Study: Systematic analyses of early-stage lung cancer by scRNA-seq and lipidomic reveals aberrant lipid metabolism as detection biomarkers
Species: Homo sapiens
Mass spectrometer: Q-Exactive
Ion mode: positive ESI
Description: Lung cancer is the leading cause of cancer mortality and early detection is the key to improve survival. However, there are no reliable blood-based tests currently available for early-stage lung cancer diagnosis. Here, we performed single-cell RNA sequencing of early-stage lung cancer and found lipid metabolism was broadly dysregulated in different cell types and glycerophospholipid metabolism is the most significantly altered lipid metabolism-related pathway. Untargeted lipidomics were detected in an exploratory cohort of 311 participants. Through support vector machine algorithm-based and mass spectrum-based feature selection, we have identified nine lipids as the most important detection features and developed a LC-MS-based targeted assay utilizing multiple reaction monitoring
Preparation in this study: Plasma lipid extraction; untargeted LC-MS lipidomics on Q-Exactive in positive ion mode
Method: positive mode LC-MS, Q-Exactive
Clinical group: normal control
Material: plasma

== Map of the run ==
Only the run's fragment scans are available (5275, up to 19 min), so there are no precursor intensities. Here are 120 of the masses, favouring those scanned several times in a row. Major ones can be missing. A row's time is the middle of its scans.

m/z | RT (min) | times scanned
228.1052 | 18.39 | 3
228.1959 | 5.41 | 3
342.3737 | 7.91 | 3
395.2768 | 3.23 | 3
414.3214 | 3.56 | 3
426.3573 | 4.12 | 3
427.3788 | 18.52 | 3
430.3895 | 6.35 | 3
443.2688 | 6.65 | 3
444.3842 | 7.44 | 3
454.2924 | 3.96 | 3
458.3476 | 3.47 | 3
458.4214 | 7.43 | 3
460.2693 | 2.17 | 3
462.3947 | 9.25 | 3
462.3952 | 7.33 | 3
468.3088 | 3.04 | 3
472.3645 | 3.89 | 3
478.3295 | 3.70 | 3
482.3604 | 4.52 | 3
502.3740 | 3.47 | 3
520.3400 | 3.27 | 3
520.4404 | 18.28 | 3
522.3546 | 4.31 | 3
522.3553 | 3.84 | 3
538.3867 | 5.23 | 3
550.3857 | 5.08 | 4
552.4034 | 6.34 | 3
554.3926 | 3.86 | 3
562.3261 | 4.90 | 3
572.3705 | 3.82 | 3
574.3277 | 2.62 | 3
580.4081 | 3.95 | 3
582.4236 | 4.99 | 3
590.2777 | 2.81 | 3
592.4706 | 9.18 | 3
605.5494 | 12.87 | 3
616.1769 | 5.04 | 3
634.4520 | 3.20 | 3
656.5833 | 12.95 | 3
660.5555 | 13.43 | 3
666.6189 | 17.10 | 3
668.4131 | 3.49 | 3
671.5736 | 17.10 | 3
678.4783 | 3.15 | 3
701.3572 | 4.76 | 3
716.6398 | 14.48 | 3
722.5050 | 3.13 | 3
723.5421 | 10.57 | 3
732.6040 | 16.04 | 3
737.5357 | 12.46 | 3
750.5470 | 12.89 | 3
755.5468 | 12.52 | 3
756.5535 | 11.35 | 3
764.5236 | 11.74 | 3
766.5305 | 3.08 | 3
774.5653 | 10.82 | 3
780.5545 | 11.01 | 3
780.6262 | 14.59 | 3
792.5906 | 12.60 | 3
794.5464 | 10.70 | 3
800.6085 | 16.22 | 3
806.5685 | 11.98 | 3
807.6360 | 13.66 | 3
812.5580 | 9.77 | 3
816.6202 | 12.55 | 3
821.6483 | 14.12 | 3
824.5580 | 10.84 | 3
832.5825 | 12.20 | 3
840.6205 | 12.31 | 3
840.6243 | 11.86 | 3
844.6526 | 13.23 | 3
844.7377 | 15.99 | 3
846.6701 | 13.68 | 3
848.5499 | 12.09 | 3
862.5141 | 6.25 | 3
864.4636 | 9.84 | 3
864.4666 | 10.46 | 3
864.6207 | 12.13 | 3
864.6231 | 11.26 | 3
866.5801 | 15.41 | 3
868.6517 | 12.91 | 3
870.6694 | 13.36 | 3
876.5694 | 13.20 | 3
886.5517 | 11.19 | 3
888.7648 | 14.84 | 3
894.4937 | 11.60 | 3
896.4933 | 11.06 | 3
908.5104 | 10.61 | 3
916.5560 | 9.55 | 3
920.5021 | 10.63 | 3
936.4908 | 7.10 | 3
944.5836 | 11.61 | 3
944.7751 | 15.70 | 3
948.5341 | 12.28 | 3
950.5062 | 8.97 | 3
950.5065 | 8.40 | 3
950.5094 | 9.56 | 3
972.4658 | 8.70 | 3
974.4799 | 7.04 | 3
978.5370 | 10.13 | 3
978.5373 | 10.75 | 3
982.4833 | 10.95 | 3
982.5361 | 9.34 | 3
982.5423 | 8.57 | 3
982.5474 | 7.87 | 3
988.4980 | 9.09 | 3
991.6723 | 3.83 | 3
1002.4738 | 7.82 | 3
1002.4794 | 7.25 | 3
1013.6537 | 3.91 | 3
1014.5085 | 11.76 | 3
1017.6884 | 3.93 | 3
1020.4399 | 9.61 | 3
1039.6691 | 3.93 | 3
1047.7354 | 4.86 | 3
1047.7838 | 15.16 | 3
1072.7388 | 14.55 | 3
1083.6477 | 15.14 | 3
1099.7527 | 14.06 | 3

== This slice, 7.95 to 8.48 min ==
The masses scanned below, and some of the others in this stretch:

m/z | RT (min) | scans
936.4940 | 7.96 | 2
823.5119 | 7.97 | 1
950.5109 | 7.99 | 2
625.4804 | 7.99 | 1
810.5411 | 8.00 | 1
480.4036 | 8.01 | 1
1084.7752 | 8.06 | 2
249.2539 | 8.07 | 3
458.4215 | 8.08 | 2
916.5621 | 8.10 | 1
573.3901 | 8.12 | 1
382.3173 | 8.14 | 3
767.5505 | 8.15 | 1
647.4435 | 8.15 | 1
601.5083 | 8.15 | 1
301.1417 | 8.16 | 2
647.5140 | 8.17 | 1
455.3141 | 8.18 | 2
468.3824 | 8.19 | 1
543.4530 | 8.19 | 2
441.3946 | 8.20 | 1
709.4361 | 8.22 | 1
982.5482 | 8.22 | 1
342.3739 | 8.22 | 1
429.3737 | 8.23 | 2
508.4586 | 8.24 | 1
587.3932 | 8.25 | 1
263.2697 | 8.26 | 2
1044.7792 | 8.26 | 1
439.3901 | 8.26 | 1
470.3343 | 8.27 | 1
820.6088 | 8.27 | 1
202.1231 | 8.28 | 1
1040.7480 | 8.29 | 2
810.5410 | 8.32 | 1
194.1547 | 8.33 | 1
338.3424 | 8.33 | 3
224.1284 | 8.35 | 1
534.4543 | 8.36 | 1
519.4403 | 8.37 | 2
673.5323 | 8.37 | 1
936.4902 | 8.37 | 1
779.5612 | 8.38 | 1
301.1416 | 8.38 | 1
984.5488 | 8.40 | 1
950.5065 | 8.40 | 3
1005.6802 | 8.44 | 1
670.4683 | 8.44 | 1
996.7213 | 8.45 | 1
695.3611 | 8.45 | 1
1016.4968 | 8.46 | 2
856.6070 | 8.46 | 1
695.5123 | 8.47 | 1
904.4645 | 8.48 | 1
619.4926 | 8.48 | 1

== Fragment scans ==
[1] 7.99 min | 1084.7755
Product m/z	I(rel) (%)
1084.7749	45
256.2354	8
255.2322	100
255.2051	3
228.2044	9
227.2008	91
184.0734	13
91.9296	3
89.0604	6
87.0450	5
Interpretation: Fragments with one fitting formula: 89.0604 C4H9O2+, 87.0450 C4H7O2+. No formula scored well. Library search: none.

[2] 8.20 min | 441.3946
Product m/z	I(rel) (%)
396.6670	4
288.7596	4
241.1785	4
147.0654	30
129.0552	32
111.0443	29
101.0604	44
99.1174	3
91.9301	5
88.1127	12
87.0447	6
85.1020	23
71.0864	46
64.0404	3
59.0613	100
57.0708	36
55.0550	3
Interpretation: Fragment formulas: 101.0604 C5H9O2+, 71.0864 C5H11+. C27H53O4+; most likely C27H52O4 as [M+H]+. No structure assigned. (p = 0.90).
Possible structures for C27H52O4 [M+H]+ (probability): CCCCCCCCCCCCCOC(=O)CCCCC(=O)OCCCCCCCC (in silico): 0.14 | something else: 0.86

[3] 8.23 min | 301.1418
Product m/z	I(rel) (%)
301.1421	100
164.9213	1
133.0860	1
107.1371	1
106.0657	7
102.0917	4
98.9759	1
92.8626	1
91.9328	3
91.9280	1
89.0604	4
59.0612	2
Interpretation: Fragments with one fitting formula: 106.0657 C7H8N+, 89.0604 C4H9O2+, 59.0612 C2H7N2+. Commonly read as 89.0604 (polyethylene glycol unit), though other structures fit. No formula scored well. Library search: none.

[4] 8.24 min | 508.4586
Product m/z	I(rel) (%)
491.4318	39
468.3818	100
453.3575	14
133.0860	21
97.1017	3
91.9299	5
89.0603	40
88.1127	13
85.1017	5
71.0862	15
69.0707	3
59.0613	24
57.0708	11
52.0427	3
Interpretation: C28H62NO6+; most likely C28H58O6 as [M+NH4]+. No structure assigned. (p = 0.75).
Possible structures for C28H58O6 [M+NH4]+ (probability): 2-[2-[2-[2-(2-octadecoxyethoxy)ethoxy]ethoxy]ethoxy]ethanol, CCCCCCCCCCCCCCCCCCOCCOCCOCCOCCOCCO: 0.49 | something else: 0.51

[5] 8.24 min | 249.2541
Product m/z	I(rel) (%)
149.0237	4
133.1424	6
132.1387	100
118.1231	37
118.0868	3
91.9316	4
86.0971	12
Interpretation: Fragments with one fitting formula: 132.1387 C7H18NO+, 118.1231 C6H16NO+. No formula scored well. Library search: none.

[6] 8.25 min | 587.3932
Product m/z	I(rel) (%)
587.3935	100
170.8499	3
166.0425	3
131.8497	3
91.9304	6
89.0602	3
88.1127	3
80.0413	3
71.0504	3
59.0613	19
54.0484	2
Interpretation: Tentative composition C33H56NaO7+. This ion alone may not settle the call.

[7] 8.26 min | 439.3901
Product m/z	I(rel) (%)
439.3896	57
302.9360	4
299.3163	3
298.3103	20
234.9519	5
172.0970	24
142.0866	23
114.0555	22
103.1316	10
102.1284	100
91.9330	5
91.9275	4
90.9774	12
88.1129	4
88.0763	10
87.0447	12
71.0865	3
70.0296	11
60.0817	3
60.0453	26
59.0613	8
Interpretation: Ranked ion formulas (unconfirmed): C26H51N2O3+, score 0.66. Top candidate: [M+H]+ of C26H50N2O3. If C26H51N2O3+: fragment formulas: 172.0970 C8H14NO3+, 142.0866 C7H12NO2+, 102.1284 C6H16N+, 60.0453 C2H6NO+. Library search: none.

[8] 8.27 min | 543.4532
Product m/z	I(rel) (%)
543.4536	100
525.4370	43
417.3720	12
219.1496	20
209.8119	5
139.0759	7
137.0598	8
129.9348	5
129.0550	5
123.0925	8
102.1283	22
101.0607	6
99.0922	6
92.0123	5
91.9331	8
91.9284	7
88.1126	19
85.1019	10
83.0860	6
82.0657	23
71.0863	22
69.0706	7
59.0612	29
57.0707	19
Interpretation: Fragments with one fitting formula: 102.1283 C6H16N+, 82.0657 C5H8N+, 71.0863 C5H11+, 59.0612 C2H7N2+, 57.0707 C4H9+. No formula scored well. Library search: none.

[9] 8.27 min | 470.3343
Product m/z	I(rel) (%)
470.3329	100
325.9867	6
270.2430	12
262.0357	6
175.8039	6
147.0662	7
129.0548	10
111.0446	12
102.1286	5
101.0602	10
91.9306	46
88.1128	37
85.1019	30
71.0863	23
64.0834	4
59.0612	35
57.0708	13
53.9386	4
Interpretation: Fragments with one fitting formula: 88.1128 C5H14N+, 85.1019 C6H13+, 71.0863 C5H11+, 59.0612 C2H7N2+, 57.0708 C4H9+. No formula scored well. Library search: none.

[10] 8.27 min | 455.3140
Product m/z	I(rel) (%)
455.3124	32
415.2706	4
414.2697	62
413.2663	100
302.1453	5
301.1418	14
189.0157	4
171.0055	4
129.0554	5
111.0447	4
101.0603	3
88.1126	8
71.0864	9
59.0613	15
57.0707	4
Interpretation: Tentative composition C27H44NaO4+. (p = 0.58).
Possible structures for C27H44O4 [M+Na]+ (probability): 1-O-hexadecyl 2-O-propan-2-yl benzene-1,2-dicarboxylate, CCCCCCCCCCCCCCCCOC(=O)c1ccccc1C(=O)OC(C)C: 0.29 | something else: 0.71

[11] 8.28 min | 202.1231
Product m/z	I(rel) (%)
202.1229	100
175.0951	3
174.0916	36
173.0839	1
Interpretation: Losses from the precursor: C2H4 to 174.0916. [M+H]+ of C13H15NO; best candidate, uncertain: 6-ethoxy-2,4-dimethylquinoline, CCOc1ccc2nc(C)cc(C)c2c1. (p = 0.67).
Possible structures for C13H15NO [M+H]+ (probability): 6-ethoxy-2,4-dimethylquinoline, CCOc1ccc2nc(C)cc(C)c2c1: 0.67 | something else: 0.33

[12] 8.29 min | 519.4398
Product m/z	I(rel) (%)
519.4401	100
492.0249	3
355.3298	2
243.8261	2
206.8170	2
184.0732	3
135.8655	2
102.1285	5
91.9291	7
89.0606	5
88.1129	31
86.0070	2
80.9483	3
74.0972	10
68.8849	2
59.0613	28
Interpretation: Composition C31H60NaO4+; not identified further. This ion alone may not settle the call.

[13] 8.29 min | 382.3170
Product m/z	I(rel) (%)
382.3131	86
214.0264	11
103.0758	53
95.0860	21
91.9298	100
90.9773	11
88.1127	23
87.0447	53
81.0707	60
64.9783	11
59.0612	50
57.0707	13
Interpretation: Fragments with one fitting formula: 95.0860 C7H11+, 88.1127 C5H14N+, 87.0447 C4H7O2+, 81.0707 C6H9+, 59.0612 C2H7N2+. No formula scored well. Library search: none.

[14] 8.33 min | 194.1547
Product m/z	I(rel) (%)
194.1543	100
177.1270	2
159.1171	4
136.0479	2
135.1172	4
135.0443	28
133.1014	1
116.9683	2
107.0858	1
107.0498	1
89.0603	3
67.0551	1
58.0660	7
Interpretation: C12H20NO+; most likely C12H19NO as [M+H]+. No structure assigned.

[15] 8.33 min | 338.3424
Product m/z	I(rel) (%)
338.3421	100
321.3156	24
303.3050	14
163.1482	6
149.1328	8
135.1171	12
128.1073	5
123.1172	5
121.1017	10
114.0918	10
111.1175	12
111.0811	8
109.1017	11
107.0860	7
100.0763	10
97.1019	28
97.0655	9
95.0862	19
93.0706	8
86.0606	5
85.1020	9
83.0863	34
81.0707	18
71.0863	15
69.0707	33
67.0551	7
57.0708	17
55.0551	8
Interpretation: C22H44NO+; most likely C22H43NO as [M+H]+. No structure assigned. (p = 0.95) Class: Fatty Acyls.

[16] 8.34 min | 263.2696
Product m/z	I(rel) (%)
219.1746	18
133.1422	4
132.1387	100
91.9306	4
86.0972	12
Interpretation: Tentative composition C14H35N2O2+. (p = 0.78)

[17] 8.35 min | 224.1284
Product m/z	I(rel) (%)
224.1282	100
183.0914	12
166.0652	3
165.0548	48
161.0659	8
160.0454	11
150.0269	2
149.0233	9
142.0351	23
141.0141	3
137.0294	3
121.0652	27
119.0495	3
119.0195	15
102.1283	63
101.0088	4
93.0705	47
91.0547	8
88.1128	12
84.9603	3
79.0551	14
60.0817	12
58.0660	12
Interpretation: Losses from the precursor: C3H9N to 165.0548. Composition C12H18NO3+; not identified further. (p = 1.00)

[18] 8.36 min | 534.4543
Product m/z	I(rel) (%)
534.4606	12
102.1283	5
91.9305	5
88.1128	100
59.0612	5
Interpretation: Fragments with one fitting formula: 88.1128 C5H14N+, 59.0612 C2H7N2+. No formula scored well. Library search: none.

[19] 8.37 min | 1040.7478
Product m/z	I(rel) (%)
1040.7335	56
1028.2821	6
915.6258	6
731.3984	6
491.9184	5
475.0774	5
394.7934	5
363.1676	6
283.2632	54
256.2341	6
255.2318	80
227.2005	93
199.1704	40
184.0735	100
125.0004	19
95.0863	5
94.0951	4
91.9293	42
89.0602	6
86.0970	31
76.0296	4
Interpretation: Fragments with one fitting formula: 95.0863 C7H11+, 89.0602 C4H9O2+, 86.0970 C5H12N+. No formula scored well. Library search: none.

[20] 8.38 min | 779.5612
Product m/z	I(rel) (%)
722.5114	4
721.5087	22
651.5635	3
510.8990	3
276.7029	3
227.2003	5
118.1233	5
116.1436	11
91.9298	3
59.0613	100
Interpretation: Fragments with one fitting formula: 118.1233 C6H16NO+, 116.1436 C7H18N+, 59.0613 C2H7N2+. No formula scored well. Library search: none.

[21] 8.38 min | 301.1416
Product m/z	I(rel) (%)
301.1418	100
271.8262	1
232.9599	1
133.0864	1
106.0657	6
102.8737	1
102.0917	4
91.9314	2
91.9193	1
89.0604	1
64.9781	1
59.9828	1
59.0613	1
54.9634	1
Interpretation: Fragments with one fitting formula: 106.0657 C7H8N+, 89.0604 C4H9O2+, 59.0613 C2H7N2+. Commonly read as 89.0604 (polyethylene glycol unit), though other structures fit. No formula scored well. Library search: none.

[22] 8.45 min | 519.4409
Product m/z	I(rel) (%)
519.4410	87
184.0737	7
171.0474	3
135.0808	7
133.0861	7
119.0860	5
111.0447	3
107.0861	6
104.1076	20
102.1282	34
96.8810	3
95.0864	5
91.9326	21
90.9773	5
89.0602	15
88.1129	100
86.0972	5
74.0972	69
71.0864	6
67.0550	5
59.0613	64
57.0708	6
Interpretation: Tentative composition C31H60NaO4+. This ion alone may not settle the call. Some main peaks are unassigned, so the spectrum may be mixed.

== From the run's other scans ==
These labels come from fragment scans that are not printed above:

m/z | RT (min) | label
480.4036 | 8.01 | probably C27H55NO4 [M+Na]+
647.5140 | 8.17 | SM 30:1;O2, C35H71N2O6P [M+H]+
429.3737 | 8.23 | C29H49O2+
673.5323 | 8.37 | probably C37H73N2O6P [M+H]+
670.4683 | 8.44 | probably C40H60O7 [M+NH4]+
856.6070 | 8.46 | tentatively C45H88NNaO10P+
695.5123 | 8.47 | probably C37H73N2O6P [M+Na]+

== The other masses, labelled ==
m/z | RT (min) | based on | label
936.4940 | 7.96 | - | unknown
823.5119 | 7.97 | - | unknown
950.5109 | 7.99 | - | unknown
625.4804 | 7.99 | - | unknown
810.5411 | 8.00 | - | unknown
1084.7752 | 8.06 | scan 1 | unknown
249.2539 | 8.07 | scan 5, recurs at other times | unknown (perhaps background, or a peak's tail)
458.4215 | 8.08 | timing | probably [M+H]+ of the molecule that gives 480.4036 (C27H55NO4)
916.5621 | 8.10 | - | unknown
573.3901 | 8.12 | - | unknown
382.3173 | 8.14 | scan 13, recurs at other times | unknown (perhaps background, or a peak's tail)
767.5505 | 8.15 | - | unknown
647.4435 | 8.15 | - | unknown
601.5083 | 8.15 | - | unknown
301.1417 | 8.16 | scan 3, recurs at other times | unknown (perhaps background, or a peak's tail)
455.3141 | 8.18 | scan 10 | tentatively C27H44NaO4+
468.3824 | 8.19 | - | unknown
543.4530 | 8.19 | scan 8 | unknown
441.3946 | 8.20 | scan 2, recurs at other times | probably C27H52O4 [M+H]+ (perhaps background, or a peak's tail)
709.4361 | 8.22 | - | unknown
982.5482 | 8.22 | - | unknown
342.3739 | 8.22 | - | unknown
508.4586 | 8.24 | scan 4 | probably C28H58O6 [M+NH4]+
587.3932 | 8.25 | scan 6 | tentatively C33H56NaO7+
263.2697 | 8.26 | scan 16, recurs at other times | tentatively C14H35N2O2+ (perhaps background, or a peak's tail)
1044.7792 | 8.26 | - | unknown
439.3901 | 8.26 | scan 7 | unknown
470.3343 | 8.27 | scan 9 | unknown
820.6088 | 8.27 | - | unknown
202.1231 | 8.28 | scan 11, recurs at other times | tentatively 6-ethoxy-2,4-dimethylquinoline, C13H15NO [M+H]+ (perhaps background, or a peak's tail)
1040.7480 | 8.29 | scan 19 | unknown
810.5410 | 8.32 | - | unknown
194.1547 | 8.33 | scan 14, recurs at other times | probably C12H19NO [M+H]+ (perhaps background, or a peak's tail)
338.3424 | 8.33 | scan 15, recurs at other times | probably C22H43NO [M+H]+ (perhaps background, or a peak's tail)
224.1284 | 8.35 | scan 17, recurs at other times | C12H18NO3+ (perhaps background, or a peak's tail)
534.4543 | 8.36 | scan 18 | unknown
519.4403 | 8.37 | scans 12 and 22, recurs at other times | probably C31H60NaO4+ (perhaps background, or a peak's tail)
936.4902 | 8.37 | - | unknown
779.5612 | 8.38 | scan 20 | unknown
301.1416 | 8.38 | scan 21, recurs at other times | unknown (perhaps background, or a peak's tail)
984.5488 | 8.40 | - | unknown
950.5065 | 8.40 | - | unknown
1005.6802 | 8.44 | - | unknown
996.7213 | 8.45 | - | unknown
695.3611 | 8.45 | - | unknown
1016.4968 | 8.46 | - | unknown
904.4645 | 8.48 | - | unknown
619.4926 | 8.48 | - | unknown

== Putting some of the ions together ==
- At 8.01 min, 2 masses probably come from one molecule, C27H55NO4: 480.4036 [M+Na]+ and 458.4215 [M+H]+.